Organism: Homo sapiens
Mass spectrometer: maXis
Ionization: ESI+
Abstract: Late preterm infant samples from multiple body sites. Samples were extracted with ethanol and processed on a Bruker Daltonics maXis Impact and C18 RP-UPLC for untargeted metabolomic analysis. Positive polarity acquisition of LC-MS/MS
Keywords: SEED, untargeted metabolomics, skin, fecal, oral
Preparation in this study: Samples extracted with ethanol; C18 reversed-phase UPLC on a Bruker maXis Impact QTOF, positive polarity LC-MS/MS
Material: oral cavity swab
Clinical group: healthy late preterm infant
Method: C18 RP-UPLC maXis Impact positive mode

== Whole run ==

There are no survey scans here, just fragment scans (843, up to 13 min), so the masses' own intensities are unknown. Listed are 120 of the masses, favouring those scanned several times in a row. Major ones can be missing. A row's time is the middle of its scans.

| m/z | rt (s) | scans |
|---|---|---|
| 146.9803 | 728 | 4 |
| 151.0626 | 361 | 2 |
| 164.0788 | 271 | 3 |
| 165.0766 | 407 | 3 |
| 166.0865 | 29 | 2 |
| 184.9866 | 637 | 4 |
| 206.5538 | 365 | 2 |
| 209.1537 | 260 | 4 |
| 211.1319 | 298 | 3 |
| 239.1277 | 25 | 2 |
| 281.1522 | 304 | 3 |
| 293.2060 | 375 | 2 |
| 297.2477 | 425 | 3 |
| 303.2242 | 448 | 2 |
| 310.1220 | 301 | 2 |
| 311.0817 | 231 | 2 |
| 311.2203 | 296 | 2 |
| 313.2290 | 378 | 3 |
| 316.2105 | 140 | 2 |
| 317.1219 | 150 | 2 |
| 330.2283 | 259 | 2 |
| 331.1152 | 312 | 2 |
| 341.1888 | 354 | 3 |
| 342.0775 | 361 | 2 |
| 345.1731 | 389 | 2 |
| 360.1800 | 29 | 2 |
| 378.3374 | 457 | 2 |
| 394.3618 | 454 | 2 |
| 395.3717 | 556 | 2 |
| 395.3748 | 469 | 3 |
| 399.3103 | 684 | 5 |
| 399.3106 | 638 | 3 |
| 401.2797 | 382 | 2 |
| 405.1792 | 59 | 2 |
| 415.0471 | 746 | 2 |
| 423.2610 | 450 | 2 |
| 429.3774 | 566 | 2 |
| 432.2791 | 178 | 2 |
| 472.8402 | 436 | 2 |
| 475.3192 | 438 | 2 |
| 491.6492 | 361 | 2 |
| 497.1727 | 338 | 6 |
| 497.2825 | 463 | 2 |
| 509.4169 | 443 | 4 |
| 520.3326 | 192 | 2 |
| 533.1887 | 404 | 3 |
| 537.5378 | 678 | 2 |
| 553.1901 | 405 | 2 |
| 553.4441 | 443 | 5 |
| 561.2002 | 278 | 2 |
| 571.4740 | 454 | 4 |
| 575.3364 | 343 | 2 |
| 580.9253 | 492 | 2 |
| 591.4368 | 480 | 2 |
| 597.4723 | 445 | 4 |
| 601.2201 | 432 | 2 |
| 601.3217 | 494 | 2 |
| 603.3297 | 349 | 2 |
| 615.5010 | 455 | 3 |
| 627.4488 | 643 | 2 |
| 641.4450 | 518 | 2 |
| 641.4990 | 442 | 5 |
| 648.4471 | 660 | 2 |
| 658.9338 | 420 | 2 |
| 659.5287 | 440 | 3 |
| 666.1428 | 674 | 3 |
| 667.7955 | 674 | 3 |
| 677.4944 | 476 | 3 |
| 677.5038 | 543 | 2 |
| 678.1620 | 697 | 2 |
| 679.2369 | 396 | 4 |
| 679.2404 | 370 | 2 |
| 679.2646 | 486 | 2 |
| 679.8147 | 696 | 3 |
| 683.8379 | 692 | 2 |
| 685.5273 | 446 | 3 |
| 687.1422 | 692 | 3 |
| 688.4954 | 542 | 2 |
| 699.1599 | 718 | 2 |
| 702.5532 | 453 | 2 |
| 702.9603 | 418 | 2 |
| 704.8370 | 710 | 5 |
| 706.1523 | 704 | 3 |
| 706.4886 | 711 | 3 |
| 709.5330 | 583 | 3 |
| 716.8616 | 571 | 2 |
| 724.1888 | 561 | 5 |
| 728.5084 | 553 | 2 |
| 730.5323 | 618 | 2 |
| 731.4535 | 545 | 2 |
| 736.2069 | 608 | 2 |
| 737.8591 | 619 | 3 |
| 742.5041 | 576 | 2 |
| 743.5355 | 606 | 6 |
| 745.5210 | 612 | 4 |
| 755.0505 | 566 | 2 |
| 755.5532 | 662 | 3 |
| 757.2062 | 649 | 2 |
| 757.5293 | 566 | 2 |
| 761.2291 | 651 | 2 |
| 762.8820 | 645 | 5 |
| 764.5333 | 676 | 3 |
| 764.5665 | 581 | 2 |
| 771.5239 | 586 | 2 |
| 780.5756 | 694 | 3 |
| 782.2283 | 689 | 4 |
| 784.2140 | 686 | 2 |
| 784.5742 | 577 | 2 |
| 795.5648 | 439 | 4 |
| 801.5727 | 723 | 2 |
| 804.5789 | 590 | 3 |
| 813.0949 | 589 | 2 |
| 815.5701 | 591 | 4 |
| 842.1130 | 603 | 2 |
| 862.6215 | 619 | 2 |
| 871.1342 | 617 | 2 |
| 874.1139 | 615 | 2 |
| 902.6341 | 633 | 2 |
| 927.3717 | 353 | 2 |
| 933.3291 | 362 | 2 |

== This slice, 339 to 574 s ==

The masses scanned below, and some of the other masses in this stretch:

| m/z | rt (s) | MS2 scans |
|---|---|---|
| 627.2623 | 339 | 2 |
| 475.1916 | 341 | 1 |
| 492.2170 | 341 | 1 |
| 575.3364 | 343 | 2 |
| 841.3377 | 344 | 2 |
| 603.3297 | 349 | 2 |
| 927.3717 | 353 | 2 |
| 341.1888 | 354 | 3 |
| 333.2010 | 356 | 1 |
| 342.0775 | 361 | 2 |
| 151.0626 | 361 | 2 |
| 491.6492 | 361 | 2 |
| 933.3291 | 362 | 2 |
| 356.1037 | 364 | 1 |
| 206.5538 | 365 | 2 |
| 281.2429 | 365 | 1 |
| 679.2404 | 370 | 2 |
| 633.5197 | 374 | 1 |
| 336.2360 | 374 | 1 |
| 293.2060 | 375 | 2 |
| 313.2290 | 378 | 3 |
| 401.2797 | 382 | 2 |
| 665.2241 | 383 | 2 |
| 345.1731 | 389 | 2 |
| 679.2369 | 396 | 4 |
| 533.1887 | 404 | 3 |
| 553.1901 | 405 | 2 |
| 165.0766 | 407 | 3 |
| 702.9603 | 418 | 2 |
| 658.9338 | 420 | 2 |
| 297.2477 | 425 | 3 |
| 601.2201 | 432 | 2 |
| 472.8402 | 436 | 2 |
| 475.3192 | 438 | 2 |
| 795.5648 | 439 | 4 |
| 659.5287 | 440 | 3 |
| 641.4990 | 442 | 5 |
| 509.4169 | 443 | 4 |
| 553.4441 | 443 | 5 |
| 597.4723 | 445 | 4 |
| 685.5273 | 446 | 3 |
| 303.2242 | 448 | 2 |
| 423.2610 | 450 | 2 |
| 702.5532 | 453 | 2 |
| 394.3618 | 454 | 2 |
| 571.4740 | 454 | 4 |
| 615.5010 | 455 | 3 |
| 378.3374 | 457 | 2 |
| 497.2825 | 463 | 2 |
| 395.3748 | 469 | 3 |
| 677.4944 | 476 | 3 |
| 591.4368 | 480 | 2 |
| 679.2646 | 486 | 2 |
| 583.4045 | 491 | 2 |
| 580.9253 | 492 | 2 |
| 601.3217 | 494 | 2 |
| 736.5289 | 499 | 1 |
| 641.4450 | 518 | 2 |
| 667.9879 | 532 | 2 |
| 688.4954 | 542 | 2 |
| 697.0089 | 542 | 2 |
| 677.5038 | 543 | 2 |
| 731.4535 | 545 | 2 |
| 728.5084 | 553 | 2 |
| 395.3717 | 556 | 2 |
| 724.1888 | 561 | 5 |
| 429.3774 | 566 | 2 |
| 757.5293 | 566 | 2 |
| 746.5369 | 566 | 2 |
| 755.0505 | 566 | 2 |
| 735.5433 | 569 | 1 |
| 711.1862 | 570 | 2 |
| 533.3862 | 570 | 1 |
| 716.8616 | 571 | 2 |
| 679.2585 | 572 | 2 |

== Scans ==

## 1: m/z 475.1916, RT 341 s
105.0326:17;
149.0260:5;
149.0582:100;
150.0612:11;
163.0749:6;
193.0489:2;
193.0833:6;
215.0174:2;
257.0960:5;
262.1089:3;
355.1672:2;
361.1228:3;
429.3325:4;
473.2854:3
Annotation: Ion C25H31O9+, likely [M+H]+ of C25H30O9; structure open. Likely class: Benzene and substituted derivatives. Another ion of the same compound would help confirm this.
Annotated peaks: 105.0326: C7H5O+ | 149.0582: C9H9O2+ | 163.0749: C10H11O2+ | 257.0960: C19H13O+

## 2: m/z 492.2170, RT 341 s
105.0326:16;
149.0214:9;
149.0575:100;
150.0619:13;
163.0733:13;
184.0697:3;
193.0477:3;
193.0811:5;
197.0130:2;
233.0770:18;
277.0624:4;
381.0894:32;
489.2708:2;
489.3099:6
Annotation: Elutes with scan 1, and the two masses fit one molecule, C25H30O9, as [M+H]+ there and [M+NH4]+ here. The ion is then C25H34NO9+.

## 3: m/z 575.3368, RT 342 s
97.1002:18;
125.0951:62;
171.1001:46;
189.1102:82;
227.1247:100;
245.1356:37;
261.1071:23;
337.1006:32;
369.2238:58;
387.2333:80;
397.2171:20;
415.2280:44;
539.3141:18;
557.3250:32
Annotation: Tentative composition C29H51O11+. A better scan would help confirm this.
Annotated peaks: 97.1002: C7H13+ | 125.0951: C8H13O+ | 171.1001: C9H15O3+ | 189.1102: C9H17O4+ | 245.1356: C12H21O5+ | 369.2238: C20H33O6+ | 387.2333: C20H35O7+ (C9H16O4 lost) | 397.2171: C21H33O7+ (C8H18O4 lost) | 415.2280: C21H35O8+ (C8H16O3 lost) | 557.3250: C29H49O10+ (H2O lost)

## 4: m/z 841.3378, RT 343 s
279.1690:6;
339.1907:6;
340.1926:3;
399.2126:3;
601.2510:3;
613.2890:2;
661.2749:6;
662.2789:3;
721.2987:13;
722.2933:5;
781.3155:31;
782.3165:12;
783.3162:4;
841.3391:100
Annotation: Precursor loses C2H4O2 to 781.3155, C6H12O6 to 661.2749. No confident formula. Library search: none.

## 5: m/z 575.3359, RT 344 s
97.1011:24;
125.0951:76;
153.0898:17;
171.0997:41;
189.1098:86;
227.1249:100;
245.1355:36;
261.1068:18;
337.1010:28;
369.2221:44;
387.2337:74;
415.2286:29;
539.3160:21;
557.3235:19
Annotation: Tentative composition C29H51O11+.
Annotated peaks: 97.1011: C7H13+ | 125.0951: C8H13O+ | 153.0898: C9H13O2+ | 171.0997: C9H15O3+ | 189.1098: C9H17O4+ | 227.1249: C12H19O4+ | 245.1355: C12H21O5+ | 387.2337: C20H35O7+ (C9H16O4 lost) | 415.2286: C21H35O8+ (C8H16O3 lost) | 539.3160: C29H47O9+ (2 H2O lost)

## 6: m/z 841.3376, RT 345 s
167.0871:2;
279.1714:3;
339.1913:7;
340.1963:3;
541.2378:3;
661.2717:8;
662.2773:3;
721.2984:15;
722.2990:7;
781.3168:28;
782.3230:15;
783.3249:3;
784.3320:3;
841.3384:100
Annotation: Precursor loses C2H4O2 to 781.3168, C6H12O6 to 661.2717. No confident formula. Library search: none.

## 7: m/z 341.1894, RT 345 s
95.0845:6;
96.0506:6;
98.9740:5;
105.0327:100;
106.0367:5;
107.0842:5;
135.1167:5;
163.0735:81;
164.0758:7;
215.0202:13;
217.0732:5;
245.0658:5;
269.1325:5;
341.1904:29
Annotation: Tentative formulas, best first: C17H29N2O3S+ 0.29. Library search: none.

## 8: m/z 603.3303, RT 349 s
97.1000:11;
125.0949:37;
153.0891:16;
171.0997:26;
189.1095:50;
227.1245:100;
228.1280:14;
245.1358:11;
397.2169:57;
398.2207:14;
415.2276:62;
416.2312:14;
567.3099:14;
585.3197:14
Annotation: Tentative composition C30H49O12+. The selected precursor is its M+2 isotope peak.

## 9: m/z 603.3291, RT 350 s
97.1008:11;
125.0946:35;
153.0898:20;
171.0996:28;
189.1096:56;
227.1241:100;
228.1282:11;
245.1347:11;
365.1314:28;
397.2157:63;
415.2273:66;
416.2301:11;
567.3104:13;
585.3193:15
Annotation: Tentative composition C30H49O12+. The selected precursor is its M+2 isotope peak.

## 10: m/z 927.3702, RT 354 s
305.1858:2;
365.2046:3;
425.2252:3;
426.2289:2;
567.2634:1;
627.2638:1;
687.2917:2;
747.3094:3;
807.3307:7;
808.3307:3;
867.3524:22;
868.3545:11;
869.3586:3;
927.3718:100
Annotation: Precursor loses C2H4O2 to 867.3524, C6H12O6 to 747.3094. No confident formula. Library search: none.

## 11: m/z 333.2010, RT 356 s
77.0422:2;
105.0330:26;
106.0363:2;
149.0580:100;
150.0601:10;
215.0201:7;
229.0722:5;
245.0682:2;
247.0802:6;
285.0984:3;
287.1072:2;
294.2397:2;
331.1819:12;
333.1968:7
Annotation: Ion formula C18H30NaO4+; adduct and structure open. Another ion of the same compound would help confirm this.
Annotated peaks: 105.0330: C7H5O+

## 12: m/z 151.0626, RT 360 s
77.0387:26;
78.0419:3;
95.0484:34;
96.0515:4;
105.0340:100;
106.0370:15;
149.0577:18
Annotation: Ion formula C6H7N4O+; adduct and structure open. A better scan would help confirm this. Some main peaks are unassigned, so the spectrum may be mixed.

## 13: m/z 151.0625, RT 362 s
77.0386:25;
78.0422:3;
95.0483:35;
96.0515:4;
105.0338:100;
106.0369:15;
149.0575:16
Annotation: Ion C6H7N4O+, likely [M+H]+ of C6H6N4O; structure open. A better scan would help confirm this.

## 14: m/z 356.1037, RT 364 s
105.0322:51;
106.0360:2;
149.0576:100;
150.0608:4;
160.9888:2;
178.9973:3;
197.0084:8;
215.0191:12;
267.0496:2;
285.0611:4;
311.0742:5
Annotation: Tentative formulas, best first: C15H19FN3O4S+ 0.46. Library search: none.

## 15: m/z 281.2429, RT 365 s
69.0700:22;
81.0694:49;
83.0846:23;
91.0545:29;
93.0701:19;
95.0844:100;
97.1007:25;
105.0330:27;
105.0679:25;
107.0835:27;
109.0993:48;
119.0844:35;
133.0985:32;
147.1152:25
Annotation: Fragments with one fitting formula: 69.0700 C5H9+. No confident formula. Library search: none.

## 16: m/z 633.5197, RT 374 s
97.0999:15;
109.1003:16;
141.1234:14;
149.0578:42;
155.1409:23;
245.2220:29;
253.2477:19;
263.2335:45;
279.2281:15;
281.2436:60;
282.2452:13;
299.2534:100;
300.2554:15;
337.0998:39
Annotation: Fragments with one fitting formula: 97.0999 C7H13+. No confident formula. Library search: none.

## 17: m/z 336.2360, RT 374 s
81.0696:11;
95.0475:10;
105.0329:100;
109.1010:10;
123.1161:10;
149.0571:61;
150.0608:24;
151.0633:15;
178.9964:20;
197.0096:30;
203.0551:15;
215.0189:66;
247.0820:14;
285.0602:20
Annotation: Tentative composition C16H34NO6+. The call may need more than this one scan. Some main peaks are unassigned, so the spectrum may be mixed.

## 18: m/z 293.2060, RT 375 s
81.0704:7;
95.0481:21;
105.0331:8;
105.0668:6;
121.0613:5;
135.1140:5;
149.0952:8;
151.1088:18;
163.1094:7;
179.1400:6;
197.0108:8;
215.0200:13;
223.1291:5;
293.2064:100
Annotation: Tentative composition C16H30NaO3+. A better scan would help confirm this.
Annotated peaks: 81.0704: C6H9+ | 121.0613: C6H10NaO+ (C10H20O2 lost) | 151.1088: C8H16NaO+ (C8H14O2 lost) | 163.1094: C9H16NaO+ (C7H14O2 lost) | 179.1400: C10H20NaO+ (C6H10O2 lost) | 223.1291: C11H20NaO3+ (C5H10 lost) | 293.2064: C16H30NaO3+ precursor

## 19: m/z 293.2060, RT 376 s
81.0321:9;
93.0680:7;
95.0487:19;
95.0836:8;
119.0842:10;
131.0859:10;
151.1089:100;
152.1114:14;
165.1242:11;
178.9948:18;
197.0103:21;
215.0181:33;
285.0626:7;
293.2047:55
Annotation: Tentative composition C16H30NaO3+. A better scan would help confirm this.
Annotated peaks: 95.0487: C6H7O+ | 131.0859: C10H11+ | 151.1089: C8H16NaO+ (C8H14O2 lost) | 165.1242: C9H18NaO+ (C7H12O2 lost)

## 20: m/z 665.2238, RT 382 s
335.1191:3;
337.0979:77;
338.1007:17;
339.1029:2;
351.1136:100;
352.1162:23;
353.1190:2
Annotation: Tentative formulas, best first: C35H37O13+ 0.16; C28H41O18+ 0.10. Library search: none.

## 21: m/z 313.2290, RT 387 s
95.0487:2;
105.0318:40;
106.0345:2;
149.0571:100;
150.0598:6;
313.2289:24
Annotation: Tentative composition C18H31O4+. The selected precursor is its M+2 isotope peak.

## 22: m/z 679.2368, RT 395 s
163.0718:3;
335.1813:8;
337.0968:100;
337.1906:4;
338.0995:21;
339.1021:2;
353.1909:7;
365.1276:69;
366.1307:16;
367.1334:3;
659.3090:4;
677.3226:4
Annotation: Tentative formulas, best first: C34H40NaO13+ 0.11. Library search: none.

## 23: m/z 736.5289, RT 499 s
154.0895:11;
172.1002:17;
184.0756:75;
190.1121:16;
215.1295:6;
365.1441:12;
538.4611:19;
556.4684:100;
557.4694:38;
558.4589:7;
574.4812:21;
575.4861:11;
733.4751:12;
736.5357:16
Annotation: Lipid: PC O-34:6 (C42H74NO7P, [M+H]+).
Annotated peaks: 184.0756: C12H10NO+ | 215.1295: C11H19O4+ | 558.4589: C32H65NO4P+ (C10H10O3 lost) | 574.4812: C36H64NO4+ (C6H11O3P lost) | 736.5357: C42H75NO7P+ precursor

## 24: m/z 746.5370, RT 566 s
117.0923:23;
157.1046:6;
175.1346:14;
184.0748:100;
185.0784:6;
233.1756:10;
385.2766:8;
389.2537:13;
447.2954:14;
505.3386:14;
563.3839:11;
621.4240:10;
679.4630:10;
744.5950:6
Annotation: No confident formula. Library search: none.

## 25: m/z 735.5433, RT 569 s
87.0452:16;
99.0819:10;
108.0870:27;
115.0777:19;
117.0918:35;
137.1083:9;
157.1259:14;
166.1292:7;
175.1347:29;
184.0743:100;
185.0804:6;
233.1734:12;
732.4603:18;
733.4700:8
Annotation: Ion formula C42H76N2O6P+; adduct and structure open.
Annotated peaks: 87.0452: C4H7O2+ | 99.0819: C6H11O+ | 117.0918: C6H13O2+

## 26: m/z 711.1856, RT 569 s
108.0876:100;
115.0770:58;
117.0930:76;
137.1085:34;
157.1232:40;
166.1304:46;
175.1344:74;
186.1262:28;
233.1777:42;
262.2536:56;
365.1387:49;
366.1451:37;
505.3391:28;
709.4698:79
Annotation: Fragments with one fitting formula: 137.1085 C8H13N2+, 115.0770 C6H11O2+. No confident formula. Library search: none.

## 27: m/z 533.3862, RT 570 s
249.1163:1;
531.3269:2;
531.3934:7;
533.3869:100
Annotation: Tentative composition C30H54NaO6+. Another ion of the same compound would help confirm this.

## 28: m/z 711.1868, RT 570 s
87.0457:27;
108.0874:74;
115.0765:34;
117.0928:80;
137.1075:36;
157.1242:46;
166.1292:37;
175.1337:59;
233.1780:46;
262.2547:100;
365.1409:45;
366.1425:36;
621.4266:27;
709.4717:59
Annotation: Fragments with one fitting formula: 117.0928 C6H13O2+, 87.0457 C4H7O2+. No confident formula. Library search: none.

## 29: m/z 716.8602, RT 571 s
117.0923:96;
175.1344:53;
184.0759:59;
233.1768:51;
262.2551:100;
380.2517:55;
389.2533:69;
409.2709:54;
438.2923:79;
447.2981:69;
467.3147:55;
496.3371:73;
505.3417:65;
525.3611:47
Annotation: No confident formula. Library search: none.

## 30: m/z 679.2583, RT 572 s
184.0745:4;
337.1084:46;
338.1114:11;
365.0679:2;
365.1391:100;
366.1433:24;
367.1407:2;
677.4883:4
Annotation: Tentative formulas, best first: C33H43O15+ 0.35; C31H44NaO15+ 0.10. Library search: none.

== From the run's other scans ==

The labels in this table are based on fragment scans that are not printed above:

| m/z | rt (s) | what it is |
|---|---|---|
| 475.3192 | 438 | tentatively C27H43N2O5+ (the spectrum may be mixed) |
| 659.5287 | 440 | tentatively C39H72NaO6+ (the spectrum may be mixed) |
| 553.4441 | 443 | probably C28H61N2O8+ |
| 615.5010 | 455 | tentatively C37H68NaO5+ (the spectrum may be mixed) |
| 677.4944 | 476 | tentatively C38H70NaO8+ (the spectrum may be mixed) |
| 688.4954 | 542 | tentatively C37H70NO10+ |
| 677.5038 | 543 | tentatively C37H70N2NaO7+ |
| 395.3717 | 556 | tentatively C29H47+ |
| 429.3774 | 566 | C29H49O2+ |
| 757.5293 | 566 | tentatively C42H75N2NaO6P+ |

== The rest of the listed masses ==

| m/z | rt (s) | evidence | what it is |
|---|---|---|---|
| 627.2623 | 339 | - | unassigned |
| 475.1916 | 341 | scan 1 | probably C25H30O9 [M+H]+ |
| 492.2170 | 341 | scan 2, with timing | probably [M+NH4]+ of the molecule that gives 475.1916 (C25H30O9) |
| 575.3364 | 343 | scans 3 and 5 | tentatively C29H51O11+ |
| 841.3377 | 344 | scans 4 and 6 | unassigned |
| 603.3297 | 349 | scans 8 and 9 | perhaps an isotope peak of C30H49O12+ |
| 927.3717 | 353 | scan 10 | unassigned |
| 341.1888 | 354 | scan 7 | unassigned |
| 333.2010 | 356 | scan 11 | probably C18H30NaO4+ |
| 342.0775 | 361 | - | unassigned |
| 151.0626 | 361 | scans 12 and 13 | probably C6H6N4O [M+H]+ |
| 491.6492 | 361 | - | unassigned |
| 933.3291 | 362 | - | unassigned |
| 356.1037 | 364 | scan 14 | unassigned |
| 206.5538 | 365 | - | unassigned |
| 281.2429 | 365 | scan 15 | unassigned |
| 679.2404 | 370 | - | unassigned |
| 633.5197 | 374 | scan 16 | unassigned |
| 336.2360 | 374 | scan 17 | tentatively C16H34NO6+ (the spectrum may be mixed) |
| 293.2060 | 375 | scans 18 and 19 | tentatively C16H30NaO3+ |
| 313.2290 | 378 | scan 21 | perhaps an isotope peak of C18H31O4+ |
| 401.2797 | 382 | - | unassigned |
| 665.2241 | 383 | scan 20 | unassigned |
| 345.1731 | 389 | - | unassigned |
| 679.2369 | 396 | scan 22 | unassigned |
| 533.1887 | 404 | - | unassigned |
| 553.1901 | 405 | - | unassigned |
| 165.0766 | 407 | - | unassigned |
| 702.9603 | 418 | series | likely a PEG-type polymer or detergent, one of a series 44.026 Da apart in neutral mass |
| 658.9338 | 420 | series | likely a PEG-type polymer or detergent, one of a series 44.026 Da apart in neutral mass |
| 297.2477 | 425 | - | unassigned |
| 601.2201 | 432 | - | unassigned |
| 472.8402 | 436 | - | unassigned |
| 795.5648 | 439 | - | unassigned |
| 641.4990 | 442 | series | likely a PEG-type polymer or detergent, one of a series 44.026 Da apart in neutral mass |
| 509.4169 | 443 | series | likely a PEG-type polymer or detergent, one of a series 44.026 Da apart in neutral mass |
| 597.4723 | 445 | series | likely a PEG-type polymer or detergent, one of a series 44.026 Da apart in neutral mass |
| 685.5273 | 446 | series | likely a PEG-type polymer or detergent, one of a series 44.026 Da apart in neutral mass |
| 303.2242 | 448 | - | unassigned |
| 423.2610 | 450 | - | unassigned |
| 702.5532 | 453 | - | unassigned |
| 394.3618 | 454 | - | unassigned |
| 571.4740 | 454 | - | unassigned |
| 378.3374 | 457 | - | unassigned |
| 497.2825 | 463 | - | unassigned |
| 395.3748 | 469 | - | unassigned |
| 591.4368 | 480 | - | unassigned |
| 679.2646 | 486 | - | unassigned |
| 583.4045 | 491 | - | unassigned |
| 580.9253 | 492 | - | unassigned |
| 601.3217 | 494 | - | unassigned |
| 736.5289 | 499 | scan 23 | PC O-34:6, C42H74NO7P [M+H]+ |
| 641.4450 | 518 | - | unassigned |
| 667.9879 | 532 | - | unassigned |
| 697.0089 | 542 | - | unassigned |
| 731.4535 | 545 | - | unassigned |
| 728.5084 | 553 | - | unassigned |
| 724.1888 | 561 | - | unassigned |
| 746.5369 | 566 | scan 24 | unassigned |
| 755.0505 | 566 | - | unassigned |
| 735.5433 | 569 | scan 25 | C42H76N2O6P+ |
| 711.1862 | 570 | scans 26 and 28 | unassigned |
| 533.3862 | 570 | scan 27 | tentatively C30H54NaO6+ |
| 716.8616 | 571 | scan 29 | unassigned |
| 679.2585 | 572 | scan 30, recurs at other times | unassigned (perhaps background, or a peak's tail) |

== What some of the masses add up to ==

- At 341 s, 2 masses probably come from one molecule, C25H30O9: 475.1916 [M+H]+ and 492.2170 [M+NH4]+.